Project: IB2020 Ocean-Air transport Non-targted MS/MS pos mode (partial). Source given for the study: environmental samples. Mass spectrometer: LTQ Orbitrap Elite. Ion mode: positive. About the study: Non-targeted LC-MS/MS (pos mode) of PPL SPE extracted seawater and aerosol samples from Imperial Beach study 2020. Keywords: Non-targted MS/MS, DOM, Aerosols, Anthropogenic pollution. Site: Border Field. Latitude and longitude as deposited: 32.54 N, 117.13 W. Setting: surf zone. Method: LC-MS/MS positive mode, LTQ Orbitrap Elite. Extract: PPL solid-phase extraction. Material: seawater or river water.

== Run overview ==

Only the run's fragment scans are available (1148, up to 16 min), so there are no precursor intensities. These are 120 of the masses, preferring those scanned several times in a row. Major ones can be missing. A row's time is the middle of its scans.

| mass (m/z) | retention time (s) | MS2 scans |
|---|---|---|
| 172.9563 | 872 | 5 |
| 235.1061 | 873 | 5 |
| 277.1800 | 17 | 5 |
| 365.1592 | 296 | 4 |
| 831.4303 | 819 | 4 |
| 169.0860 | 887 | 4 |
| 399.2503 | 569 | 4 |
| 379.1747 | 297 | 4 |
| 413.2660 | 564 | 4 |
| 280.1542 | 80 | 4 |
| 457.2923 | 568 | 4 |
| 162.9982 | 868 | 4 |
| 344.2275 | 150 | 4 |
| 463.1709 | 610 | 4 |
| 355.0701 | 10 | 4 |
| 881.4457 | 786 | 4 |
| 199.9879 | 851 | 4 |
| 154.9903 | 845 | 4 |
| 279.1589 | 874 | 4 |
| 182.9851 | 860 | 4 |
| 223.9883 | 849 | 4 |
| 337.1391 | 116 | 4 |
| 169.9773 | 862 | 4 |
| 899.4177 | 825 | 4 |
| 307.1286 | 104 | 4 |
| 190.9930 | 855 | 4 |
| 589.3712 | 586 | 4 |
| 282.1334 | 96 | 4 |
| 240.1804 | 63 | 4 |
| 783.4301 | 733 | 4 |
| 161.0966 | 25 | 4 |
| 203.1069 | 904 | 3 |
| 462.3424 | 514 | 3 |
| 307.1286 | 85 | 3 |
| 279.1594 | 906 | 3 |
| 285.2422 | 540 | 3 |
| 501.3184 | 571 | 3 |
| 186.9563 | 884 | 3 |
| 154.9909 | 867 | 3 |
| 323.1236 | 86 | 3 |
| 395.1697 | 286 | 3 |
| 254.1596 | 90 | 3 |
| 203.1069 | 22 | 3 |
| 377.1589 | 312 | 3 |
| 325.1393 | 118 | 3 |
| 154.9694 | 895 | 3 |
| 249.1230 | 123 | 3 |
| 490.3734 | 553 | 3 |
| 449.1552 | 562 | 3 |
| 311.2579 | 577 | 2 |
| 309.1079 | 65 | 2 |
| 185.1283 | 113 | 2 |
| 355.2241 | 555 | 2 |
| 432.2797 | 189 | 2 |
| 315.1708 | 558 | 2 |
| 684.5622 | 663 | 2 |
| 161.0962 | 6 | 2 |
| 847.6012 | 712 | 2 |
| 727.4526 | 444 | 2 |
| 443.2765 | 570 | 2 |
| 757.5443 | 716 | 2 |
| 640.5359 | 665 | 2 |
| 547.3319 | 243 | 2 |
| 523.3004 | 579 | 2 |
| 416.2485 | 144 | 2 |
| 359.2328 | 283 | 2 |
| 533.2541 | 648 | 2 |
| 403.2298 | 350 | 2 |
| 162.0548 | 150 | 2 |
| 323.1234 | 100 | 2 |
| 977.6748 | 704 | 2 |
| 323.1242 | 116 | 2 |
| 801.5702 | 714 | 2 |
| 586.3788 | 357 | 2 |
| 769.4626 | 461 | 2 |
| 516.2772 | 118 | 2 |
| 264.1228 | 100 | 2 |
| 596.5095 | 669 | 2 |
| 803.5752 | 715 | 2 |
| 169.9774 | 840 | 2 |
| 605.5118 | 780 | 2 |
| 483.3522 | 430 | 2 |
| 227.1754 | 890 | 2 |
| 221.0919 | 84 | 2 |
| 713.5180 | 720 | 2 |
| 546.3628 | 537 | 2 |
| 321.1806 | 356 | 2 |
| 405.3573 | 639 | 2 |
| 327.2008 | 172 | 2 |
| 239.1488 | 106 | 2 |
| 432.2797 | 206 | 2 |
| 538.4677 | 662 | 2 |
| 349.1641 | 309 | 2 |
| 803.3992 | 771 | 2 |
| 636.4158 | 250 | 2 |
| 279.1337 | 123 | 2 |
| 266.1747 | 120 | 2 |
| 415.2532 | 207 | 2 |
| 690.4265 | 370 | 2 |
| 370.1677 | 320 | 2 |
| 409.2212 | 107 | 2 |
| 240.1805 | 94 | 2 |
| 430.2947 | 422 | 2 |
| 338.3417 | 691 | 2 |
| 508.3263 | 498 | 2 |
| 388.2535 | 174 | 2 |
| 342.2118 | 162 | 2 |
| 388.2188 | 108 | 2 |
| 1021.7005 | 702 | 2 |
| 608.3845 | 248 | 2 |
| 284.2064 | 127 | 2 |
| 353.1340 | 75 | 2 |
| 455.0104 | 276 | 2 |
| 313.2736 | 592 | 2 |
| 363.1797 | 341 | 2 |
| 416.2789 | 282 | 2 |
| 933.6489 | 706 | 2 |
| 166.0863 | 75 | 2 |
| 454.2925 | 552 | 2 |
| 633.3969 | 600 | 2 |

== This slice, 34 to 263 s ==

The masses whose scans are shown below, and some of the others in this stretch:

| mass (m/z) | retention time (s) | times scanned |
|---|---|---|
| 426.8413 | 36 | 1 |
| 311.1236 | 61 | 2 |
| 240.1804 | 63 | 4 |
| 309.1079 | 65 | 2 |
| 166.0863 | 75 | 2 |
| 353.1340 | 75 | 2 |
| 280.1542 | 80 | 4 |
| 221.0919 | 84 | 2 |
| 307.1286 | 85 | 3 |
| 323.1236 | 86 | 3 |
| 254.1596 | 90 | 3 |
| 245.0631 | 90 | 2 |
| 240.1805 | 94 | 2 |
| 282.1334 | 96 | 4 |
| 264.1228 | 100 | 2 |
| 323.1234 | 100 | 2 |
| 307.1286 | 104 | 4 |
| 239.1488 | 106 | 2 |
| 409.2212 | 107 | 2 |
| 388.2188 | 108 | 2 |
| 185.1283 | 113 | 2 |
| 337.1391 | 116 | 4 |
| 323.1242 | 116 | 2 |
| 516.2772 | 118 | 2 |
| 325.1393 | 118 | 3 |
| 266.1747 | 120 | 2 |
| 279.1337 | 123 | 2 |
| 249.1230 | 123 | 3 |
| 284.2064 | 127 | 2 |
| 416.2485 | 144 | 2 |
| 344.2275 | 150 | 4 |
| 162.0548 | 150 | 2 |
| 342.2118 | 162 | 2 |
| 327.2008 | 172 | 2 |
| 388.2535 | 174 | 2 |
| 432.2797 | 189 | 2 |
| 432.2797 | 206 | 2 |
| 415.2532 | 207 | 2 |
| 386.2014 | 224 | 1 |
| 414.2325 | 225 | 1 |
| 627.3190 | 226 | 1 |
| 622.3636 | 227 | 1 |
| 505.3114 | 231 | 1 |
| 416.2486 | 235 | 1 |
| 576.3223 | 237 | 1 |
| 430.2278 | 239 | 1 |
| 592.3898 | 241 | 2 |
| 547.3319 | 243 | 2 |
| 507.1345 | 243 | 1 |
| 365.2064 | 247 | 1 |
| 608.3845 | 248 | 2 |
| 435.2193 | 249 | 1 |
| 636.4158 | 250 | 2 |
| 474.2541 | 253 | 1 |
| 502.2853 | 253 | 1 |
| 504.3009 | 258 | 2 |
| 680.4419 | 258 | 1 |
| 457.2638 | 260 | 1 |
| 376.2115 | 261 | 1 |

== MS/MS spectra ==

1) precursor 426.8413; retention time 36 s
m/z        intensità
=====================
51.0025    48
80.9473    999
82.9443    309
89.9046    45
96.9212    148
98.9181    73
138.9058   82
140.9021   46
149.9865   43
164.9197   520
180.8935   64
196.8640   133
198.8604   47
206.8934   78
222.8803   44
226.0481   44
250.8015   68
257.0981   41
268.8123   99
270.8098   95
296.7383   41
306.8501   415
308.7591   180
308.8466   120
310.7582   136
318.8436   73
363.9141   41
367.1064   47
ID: Reads as inorganic or metal-containing ion.

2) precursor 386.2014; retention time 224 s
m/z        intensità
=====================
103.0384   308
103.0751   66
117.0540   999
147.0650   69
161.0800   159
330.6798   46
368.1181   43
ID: Formula candidates: C15H32NO10+ 0.86. If C15H32NO10+: fragments: 161.0800 C7H13O4+, 147.0650 C6H11O4+, 117.0540 C5H9O3+, 103.0751 C5H11O2+, 103.0384 C4H7O3+.

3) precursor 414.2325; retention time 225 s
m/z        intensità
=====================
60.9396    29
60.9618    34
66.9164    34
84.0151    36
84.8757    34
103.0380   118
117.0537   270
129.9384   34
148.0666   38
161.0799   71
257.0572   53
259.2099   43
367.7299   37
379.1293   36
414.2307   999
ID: C17H36NO10+; most likely C17H32O10 as [M+NH4]+. No structure assigned. Class: Carboxylic acids and derivatives. This scan alone may not settle the call.
Ranked candidates for C17H32O10 [M+NH4]+:
COC(=O)CCOCCOCCOCCOCCOCCOCC(=O)OC 16%
COC(=O)CCOCCOCCOCCOCCOCCOCCC(=O)O 7%
CCOC(=O)COCCOCCOCCOCCOCCOCC(=O)OC (in silico) 7%
something else 70%
Peaks:
m/z 414.2307 precursor
m/z 161.0799 C7H13O4+
m/z 117.0537 C5H9O3+
m/z 103.0380 C4H7O3+

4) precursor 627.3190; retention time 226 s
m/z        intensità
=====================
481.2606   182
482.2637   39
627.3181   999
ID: Ion formula probably C26H52NaO15+. Another ion of the same compound would help confirm this.
Peaks:
m/z 627.3181 precursor
m/z 481.2606 C20H42NaO11+

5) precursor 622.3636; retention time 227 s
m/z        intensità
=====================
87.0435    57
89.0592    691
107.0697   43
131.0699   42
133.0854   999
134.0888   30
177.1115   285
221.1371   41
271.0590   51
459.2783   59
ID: C26H56NO15+; most likely C26H52O15 as [M+NH4]+. No structure assigned. Class: Organooxygen compounds.
Ranked candidates for C26H52O15 [M+NH4]+:
CC1OC(OCCOCCOCCOCCOCCOCCOCCOCCOCCOCCO)C(O)C(O)C1O (in silico) 10%
OCCOCCOCCOCCOCCOCCOCCOCCOCCOCCOC1CC(O)C(O)C(CO)O1 (in silico) 3%
something else 87%
Peaks:
m/z 459.2783 C20H43O11+
m/z 271.0590 C15H11O5+
m/z 221.1371 C10H21O5+
m/z 177.1115 C8H17O4+
m/z 133.0854 C6H13O3+
m/z 131.0699 C6H11O3+
m/z 107.0697 C4H11O3+
m/z 89.0592 C4H9O2+
m/z 87.0435 C4H7O2+

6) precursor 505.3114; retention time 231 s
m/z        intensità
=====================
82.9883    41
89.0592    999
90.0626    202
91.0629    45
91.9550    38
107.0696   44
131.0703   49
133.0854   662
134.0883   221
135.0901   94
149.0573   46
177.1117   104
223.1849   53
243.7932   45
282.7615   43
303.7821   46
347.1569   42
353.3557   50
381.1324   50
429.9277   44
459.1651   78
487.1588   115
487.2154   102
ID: Small ions: 133.0854 C6H13O3+, 89.0592 C4H9O2+. Formula candidates: C24H45N2O9+ 0.13.

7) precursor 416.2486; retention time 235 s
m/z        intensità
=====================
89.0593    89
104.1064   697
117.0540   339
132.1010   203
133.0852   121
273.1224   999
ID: Ion formula probably C17H38NO10+. Class: Carboxylic acids and derivatives. This scan alone may not settle the call.
Peaks:
m/z 133.0852 C6H13O3+
m/z 117.0540 C5H9O3+
m/z 89.0593 C4H9O2+

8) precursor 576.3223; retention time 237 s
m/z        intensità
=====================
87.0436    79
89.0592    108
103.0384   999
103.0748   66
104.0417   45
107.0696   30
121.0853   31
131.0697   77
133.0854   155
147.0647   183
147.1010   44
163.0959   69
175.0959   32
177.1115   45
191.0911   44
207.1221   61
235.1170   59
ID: Tentatively COC(=O)CCOCCOCCOCCOCCOCCOCCOCCOCCOCCOCC(=O)O or a related isomer (C24H46O14, [M+NH4]+). Class: Carboxylic acids and derivatives.
Ranked candidates for C24H46O14 [M+NH4]+:
COC(=O)CCOCCOCCOCCOCCOCCOCCOCCOCCOCCOCC(=O)O 27%
O=CCOCCOCCOCCOCCOCCOCCOCCOCCOCCOCCOCC(=O)O 14%
CC(=O)OCCOCCOCCOCCOCCOCCOCCOCCOCCOCCOCC(=O)O 14%
COC(=O)COCCOCCOCCOCCOCCOCCOCCOCCOCCOCC(=O)OC 4%
something else 41%
Peaks:
m/z 235.1170 C10H19O6+
m/z 207.1221 C9H19O5+
m/z 191.0911 C8H15O5+
m/z 177.1115 C8H17O4+
m/z 163.0959 C7H15O4+
m/z 147.1010 C7H15O3+
m/z 147.0647 C6H11O4+
m/z 133.0854 C6H13O3+
m/z 131.0697 C6H11O3+
m/z 103.0748 C5H11O2+
m/z 103.0384 C4H7O3+
m/z 89.0592 C4H9O2+
m/z 87.0436 C4H7O2+

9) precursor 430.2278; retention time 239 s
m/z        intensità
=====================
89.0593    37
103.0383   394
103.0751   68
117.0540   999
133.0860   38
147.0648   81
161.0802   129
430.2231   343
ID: Likely COC(=O)COCCOCCOCCOCCOCCOCCOCC(=O)O (C17H32O11, [M+NH4]+). Class: Carboxylic acids and derivatives.
Ranked candidates for C17H32O11 [M+NH4]+:
COC(=O)COCCOCCOCCOCCOCCOCCOCC(=O)O 74%
something else 26%
Peaks:
m/z 430.2231 precursor
m/z 161.0802 C7H13O4+ (piece *CCOCCOCC(=O)OC)
m/z 147.0648 C6H11O4+
m/z 117.0540 C5H9O3+ (piece *CCOCC(=O)OC)
m/z 103.0751 C5H11O2+
m/z 103.0383 C4H7O3+

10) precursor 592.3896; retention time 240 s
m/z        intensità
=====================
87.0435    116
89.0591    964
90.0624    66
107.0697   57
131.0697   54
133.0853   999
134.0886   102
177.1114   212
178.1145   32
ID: C26H58NO13+; most likely C26H54O13 as [M+NH4]+. No structure assigned. Class: Organooxygen compounds.
Ranked candidates for C26H54O13 [M+NH4]+:
CCOCCOCCOCCOCCOCCOCCOCCOCCOCCOCCOCCOCCO 43%
OCCOCCOCCOCCOCCOCCCCOCCOCCOCCOCCOCCOCCO 5%
something else 52%
Peaks:
m/z 177.1114 C8H17O4+
m/z 133.0853 C6H13O3+
m/z 131.0697 C6H11O3+
m/z 107.0697 C4H11O3+
m/z 89.0591 C4H9O2+
m/z 87.0435 C4H7O2+

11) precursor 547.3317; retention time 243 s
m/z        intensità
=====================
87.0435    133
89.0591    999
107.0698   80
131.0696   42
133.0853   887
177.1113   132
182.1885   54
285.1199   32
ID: Likely dodecaethylene glycol, OCCOCCOCCOCCOCCOCCOCCOCCOCCOCCOCCOCCO (C24H50O13, [M+H]+). Class: Organooxygen compounds.
Ranked candidates for C24H50O13 [M+H]+:
dodecaethylene glycol, OCCOCCOCCOCCOCCOCCOCCOCCOCCOCCOCCOCCO 83%
something else 17%
Peaks:
m/z 177.1113 C8H17O4+ (piece *CCOCCOCCOCCO)
m/z 133.0853 C6H13O3+ (piece *CCOCCOCCO)
m/z 131.0696 C6H11O3+
m/z 107.0698 C4H11O3+ (piece *OCCOCCO)
m/z 89.0591 C4H9O2+ (piece *CCOCCO)
m/z 87.0435 C4H7O2+

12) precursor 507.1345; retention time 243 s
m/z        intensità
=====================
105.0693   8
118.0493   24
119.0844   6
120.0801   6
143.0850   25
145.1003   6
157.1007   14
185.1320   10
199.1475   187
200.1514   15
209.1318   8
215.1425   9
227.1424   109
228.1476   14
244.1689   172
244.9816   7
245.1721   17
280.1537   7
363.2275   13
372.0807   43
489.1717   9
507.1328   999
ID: Small ions: 157.1007 C12H13+, 143.0850 C11H11+, 118.0493 C4H8NO3+.

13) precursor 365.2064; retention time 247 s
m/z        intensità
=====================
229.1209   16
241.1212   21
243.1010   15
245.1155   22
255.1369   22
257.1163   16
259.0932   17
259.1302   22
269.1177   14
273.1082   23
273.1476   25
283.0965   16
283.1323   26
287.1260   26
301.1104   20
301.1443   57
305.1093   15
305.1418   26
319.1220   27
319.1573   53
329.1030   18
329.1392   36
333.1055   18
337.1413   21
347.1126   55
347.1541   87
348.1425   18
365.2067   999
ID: Ion formula probably C19H29N2O5+. Another ion of the same compound would help confirm this.

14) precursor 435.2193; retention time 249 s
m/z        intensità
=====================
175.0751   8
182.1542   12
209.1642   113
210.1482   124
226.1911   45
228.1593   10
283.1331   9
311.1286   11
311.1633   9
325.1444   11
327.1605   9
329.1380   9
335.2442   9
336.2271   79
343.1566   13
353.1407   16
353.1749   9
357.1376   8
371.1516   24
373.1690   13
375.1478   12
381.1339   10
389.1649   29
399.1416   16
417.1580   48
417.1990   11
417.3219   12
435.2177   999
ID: Ion formula probably C18H36NaO10+. Another ion of the same compound would help confirm this.

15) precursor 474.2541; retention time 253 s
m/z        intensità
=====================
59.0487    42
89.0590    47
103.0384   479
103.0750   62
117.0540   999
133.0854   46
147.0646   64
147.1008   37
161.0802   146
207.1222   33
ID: Likely COC(=O)COCCOCCOCCOCCOCCOCCOCCOCC(=O)O (C19H36O12, [M+NH4]+). Class: Carboxylic acids and derivatives.
Ranked candidates for C19H36O12 [M+NH4]+:
COC(=O)COCCOCCOCCOCCOCCOCCOCCOCC(=O)O 72%
something else 28%
Peaks:
m/z 161.0802 C7H13O4+ (piece *CCOCCOCC(=O)OC)
m/z 147.0646 C6H11O4+
m/z 133.0854 C6H13O3+
m/z 117.0540 C5H9O3+ (piece *CCOCC(=O)OC)
m/z 103.0750 C5H11O2+
m/z 103.0384 C4H7O3+
m/z 89.0590 C4H9O2+
m/z 59.0487 C3H7O+

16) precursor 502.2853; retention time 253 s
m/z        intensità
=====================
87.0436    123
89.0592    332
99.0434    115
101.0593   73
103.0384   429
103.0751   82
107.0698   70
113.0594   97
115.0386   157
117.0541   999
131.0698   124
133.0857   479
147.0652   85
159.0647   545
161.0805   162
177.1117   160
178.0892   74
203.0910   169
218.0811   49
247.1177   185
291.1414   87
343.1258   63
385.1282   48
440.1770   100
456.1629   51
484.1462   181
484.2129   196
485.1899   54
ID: Ion formula probably C21H44NO12+. This scan alone may not settle the call.
Ranked candidates for C21H40O12 [M+NH4]+:
COC(=O)COCCOCCOCCOCCOCCOCCOCCOCCOC(C)=O 8%
COC(=O)CCOCCOCCOCCOCCOCCOCCOCCOCC(=O)OC 5%
COC(=O)CCOCCOCCOCCOCCOCCOCCOCCOCCC(=O)O 3%
something else 84%
Peaks:
m/z 218.0811 C12H12NO3+
m/z 203.0910 C9H15O5+
m/z 177.1117 C8H17O4+
m/z 161.0805 C7H13O4+
m/z 159.0647 C7H11O4+
m/z 147.0652 C6H11O4+
m/z 133.0857 C6H13O3+
m/z 131.0698 C6H11O3+
m/z 117.0541 C5H9O3+
m/z 115.0386 C5H7O3+
m/z 113.0594 C6H9O2+
m/z 107.0698 C4H11O3+
m/z 103.0751 C5H11O2+
m/z 103.0384 C4H7O3+
m/z 101.0593 C5H9O2+
m/z 99.0434 C5H7O2+
m/z 89.0592 C4H9O2+
m/z 87.0436 C4H7O2+

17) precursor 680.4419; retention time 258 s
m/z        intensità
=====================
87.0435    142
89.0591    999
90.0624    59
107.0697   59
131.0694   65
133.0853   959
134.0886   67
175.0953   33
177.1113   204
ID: C30H66NO15+; most likely C30H62O15 as [M+NH4]+. No structure assigned. Class: Organooxygen compounds.
Ranked candidates for C30H62O15 [M+NH4]+:
CCOCCOCCOCCOCCOCCOCCOCCOCCOCCOCCOCCOCCOCCOCCO 43%
OCCOCCOCCOCCOCCOCCOCCCCOCCOCCOCCOCCOCCOCCOCCO 17%
something else 40%
Peaks:
m/z 177.1113 C8H17O4+
m/z 133.0853 C6H13O3+
m/z 131.0694 C6H11O3+
m/z 107.0697 C4H11O3+
m/z 89.0591 C4H9O2+
m/z 87.0435 C4H7O2+

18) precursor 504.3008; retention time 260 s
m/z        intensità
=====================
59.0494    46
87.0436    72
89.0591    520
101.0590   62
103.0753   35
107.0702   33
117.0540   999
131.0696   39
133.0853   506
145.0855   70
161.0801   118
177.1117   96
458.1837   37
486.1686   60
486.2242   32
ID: Likely COC(=O)COCCOCCOCCOCCOCCOCCOCCOCCOCCO (C21H42O12, [M+NH4]+). Class: Carboxylic acids and derivatives.
Ranked candidates for C21H42O12 [M+NH4]+:
COC(=O)COCCOCCOCCOCCOCCOCCOCCOCCOCCO 77%
something else 23%
Peaks:
m/z 177.1117 C8H17O4+ (piece *CCOCCOCCOCCO)
m/z 161.0801 C7H13O4+
m/z 145.0855 C7H13O3+
m/z 133.0853 C6H13O3+ (piece *CCOCCOCCO)
m/z 117.0540 C5H9O3+
m/z 101.0590 C5H9O2+
m/z 89.0591 C4H9O2+ (piece *CCOCCO)
m/z 87.0436 C4H7O2+
m/z 59.0494 C3H7O+

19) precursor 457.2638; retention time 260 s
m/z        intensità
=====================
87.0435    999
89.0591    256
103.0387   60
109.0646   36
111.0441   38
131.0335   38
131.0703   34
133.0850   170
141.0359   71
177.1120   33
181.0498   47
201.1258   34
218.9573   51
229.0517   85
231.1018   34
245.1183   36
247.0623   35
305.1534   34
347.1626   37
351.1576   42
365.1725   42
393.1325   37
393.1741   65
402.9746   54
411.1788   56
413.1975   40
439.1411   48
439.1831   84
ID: C20H41O11+; most likely C20H40O11 as [M+H]+. No structure assigned.
Ranked candidates for C20H40O11 [M+H]+:
CC(=O)OCCOCCOCCOCCOCCOCCOCCOCCOCCO (in silico) 15%
COC(=O)CCOCCOCCOCCOCCOCCOCCOCCOCCO 4%
something else 81%
Peaks:
m/z 133.0850 C6H13O3+
m/z 103.0387 C4H7O3+
m/z 89.0591 C4H9O2+
m/z 87.0435 C4H7O2+

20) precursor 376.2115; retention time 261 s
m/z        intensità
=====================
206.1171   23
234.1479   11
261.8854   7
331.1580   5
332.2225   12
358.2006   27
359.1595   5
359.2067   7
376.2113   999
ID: C21H30NO5+; most likely C21H29NO5 as [M+H]+. No structure assigned.
Ranked candidates for C21H29NO5 [M+H]+:
CCC1C2C(CCCN3C(C4CCC(=O)O4)CCC23)OC12C=C(C)C(=O)O2 46%
something else 54%
Peaks:
m/z 376.2113 precursor
m/z 358.2006 C21H28NO4+ (loss of H2O)
m/z 234.1479 C14H20NO2+
m/z 206.1171 C12H16NO2+

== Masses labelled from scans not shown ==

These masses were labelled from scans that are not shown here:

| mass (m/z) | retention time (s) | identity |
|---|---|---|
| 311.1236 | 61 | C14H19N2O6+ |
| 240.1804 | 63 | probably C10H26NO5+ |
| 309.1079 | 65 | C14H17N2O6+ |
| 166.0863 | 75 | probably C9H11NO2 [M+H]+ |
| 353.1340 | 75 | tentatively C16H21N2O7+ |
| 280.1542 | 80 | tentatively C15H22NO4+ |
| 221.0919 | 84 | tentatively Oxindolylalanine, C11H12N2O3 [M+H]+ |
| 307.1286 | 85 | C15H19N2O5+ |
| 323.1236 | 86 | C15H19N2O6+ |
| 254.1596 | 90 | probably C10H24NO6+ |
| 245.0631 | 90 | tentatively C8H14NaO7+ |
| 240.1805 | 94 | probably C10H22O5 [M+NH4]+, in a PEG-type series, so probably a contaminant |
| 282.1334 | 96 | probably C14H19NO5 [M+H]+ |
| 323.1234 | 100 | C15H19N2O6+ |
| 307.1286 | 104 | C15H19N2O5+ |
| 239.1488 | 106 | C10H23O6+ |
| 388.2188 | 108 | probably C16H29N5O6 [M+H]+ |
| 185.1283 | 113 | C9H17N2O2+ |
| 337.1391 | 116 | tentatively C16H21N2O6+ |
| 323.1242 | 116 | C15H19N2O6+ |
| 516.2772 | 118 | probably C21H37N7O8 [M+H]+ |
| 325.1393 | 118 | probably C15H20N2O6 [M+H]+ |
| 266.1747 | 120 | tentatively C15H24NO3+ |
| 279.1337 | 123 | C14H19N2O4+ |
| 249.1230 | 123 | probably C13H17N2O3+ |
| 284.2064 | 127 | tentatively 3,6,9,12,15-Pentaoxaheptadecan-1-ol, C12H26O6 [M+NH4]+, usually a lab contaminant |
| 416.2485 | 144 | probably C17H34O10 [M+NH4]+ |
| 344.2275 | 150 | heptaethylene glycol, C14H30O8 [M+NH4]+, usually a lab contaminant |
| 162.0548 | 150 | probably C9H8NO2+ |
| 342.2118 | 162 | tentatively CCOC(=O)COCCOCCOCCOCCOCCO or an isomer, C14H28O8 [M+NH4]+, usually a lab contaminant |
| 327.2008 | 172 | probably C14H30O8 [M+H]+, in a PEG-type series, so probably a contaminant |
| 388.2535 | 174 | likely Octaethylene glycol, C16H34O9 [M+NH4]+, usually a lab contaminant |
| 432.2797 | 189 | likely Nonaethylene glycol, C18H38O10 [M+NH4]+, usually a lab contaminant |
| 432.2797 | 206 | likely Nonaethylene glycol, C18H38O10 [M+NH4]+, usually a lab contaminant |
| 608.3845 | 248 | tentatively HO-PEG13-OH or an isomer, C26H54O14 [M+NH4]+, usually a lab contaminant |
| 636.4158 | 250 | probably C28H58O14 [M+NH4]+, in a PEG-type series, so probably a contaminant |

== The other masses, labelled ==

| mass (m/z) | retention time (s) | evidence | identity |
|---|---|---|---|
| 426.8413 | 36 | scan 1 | probably an inorganic or metal-containing ion |
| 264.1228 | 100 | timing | probably [M+H-H2O]+ of the molecule that gives 282.1334 (C14H19NO5) |
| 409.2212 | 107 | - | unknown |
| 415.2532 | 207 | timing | probably [M+H]+ of the molecule that gives 432.2797 (likely Nonaethylene glycol), usually a lab contaminant |
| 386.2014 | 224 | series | probably an ethoxylated polymer, in a series with steps of C2H4O |
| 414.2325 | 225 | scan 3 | probably C17H32O10 [M+NH4]+ |
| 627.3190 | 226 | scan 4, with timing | probably [M+Na]+ of the molecule that gives 622.3636 (C26H52O15) |
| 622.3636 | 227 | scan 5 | probably C26H52O15 [M+NH4]+ |
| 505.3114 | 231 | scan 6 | unknown |
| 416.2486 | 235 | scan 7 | tentatively C17H38NO10+ |
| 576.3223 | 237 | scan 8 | tentatively COC(=O)CCOCCOCCOCCOCCOCCOCCOCCOCCOCCOCC(=O)O or an isomer, C24H46O14 [M+NH4]+, usually a lab contaminant |
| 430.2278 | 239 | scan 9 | likely COC(=O)COCCOCCOCCOCCOCCOCCOCC(=O)O, C17H32O11 [M+NH4]+, usually a lab contaminant |
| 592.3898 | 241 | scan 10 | probably C26H54O13 [M+NH4]+, in a PEG-type series, so probably a contaminant |
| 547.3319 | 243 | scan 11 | likely dodecaethylene glycol, C24H50O13 [M+H]+, usually a lab contaminant |
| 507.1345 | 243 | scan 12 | unknown |
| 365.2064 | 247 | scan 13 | tentatively C19H29N2O5+ |
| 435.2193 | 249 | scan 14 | tentatively C18H36NaO10+ |
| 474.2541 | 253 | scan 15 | likely COC(=O)COCCOCCOCCOCCOCCOCCOCCOCC(=O)O, C19H36O12 [M+NH4]+, usually a lab contaminant |
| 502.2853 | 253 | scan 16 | tentatively C21H44NO12+ |
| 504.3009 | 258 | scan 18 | likely COC(=O)COCCOCCOCCOCCOCCOCCOCCOCCOCCO, C21H42O12 [M+NH4]+, usually a lab contaminant |
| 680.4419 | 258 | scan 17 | probably C30H62O15 [M+NH4]+, in a PEG-type series, so probably a contaminant |
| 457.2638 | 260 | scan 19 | probably C20H40O11 [M+H]+ |
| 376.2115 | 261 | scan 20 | probably C21H29NO5 [M+H]+ |

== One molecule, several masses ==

- At 96 s, 2 masses probably come from one molecule, C14H19NO5: 282.1334 [M+H]+ and 264.1228 [M+H-H2O]+.
- At 206 s, 2 masses probably come from one molecule, likely Nonaethylene glycol (C18H38O10), usually a lab contaminant: 432.2797 [M+NH4]+ and 415.2532 [M+H]+.
- At 227 s, 2 masses probably come from one molecule, C26H52O15: 622.3636 [M+NH4]+ and 627.3190 [M+Na]+.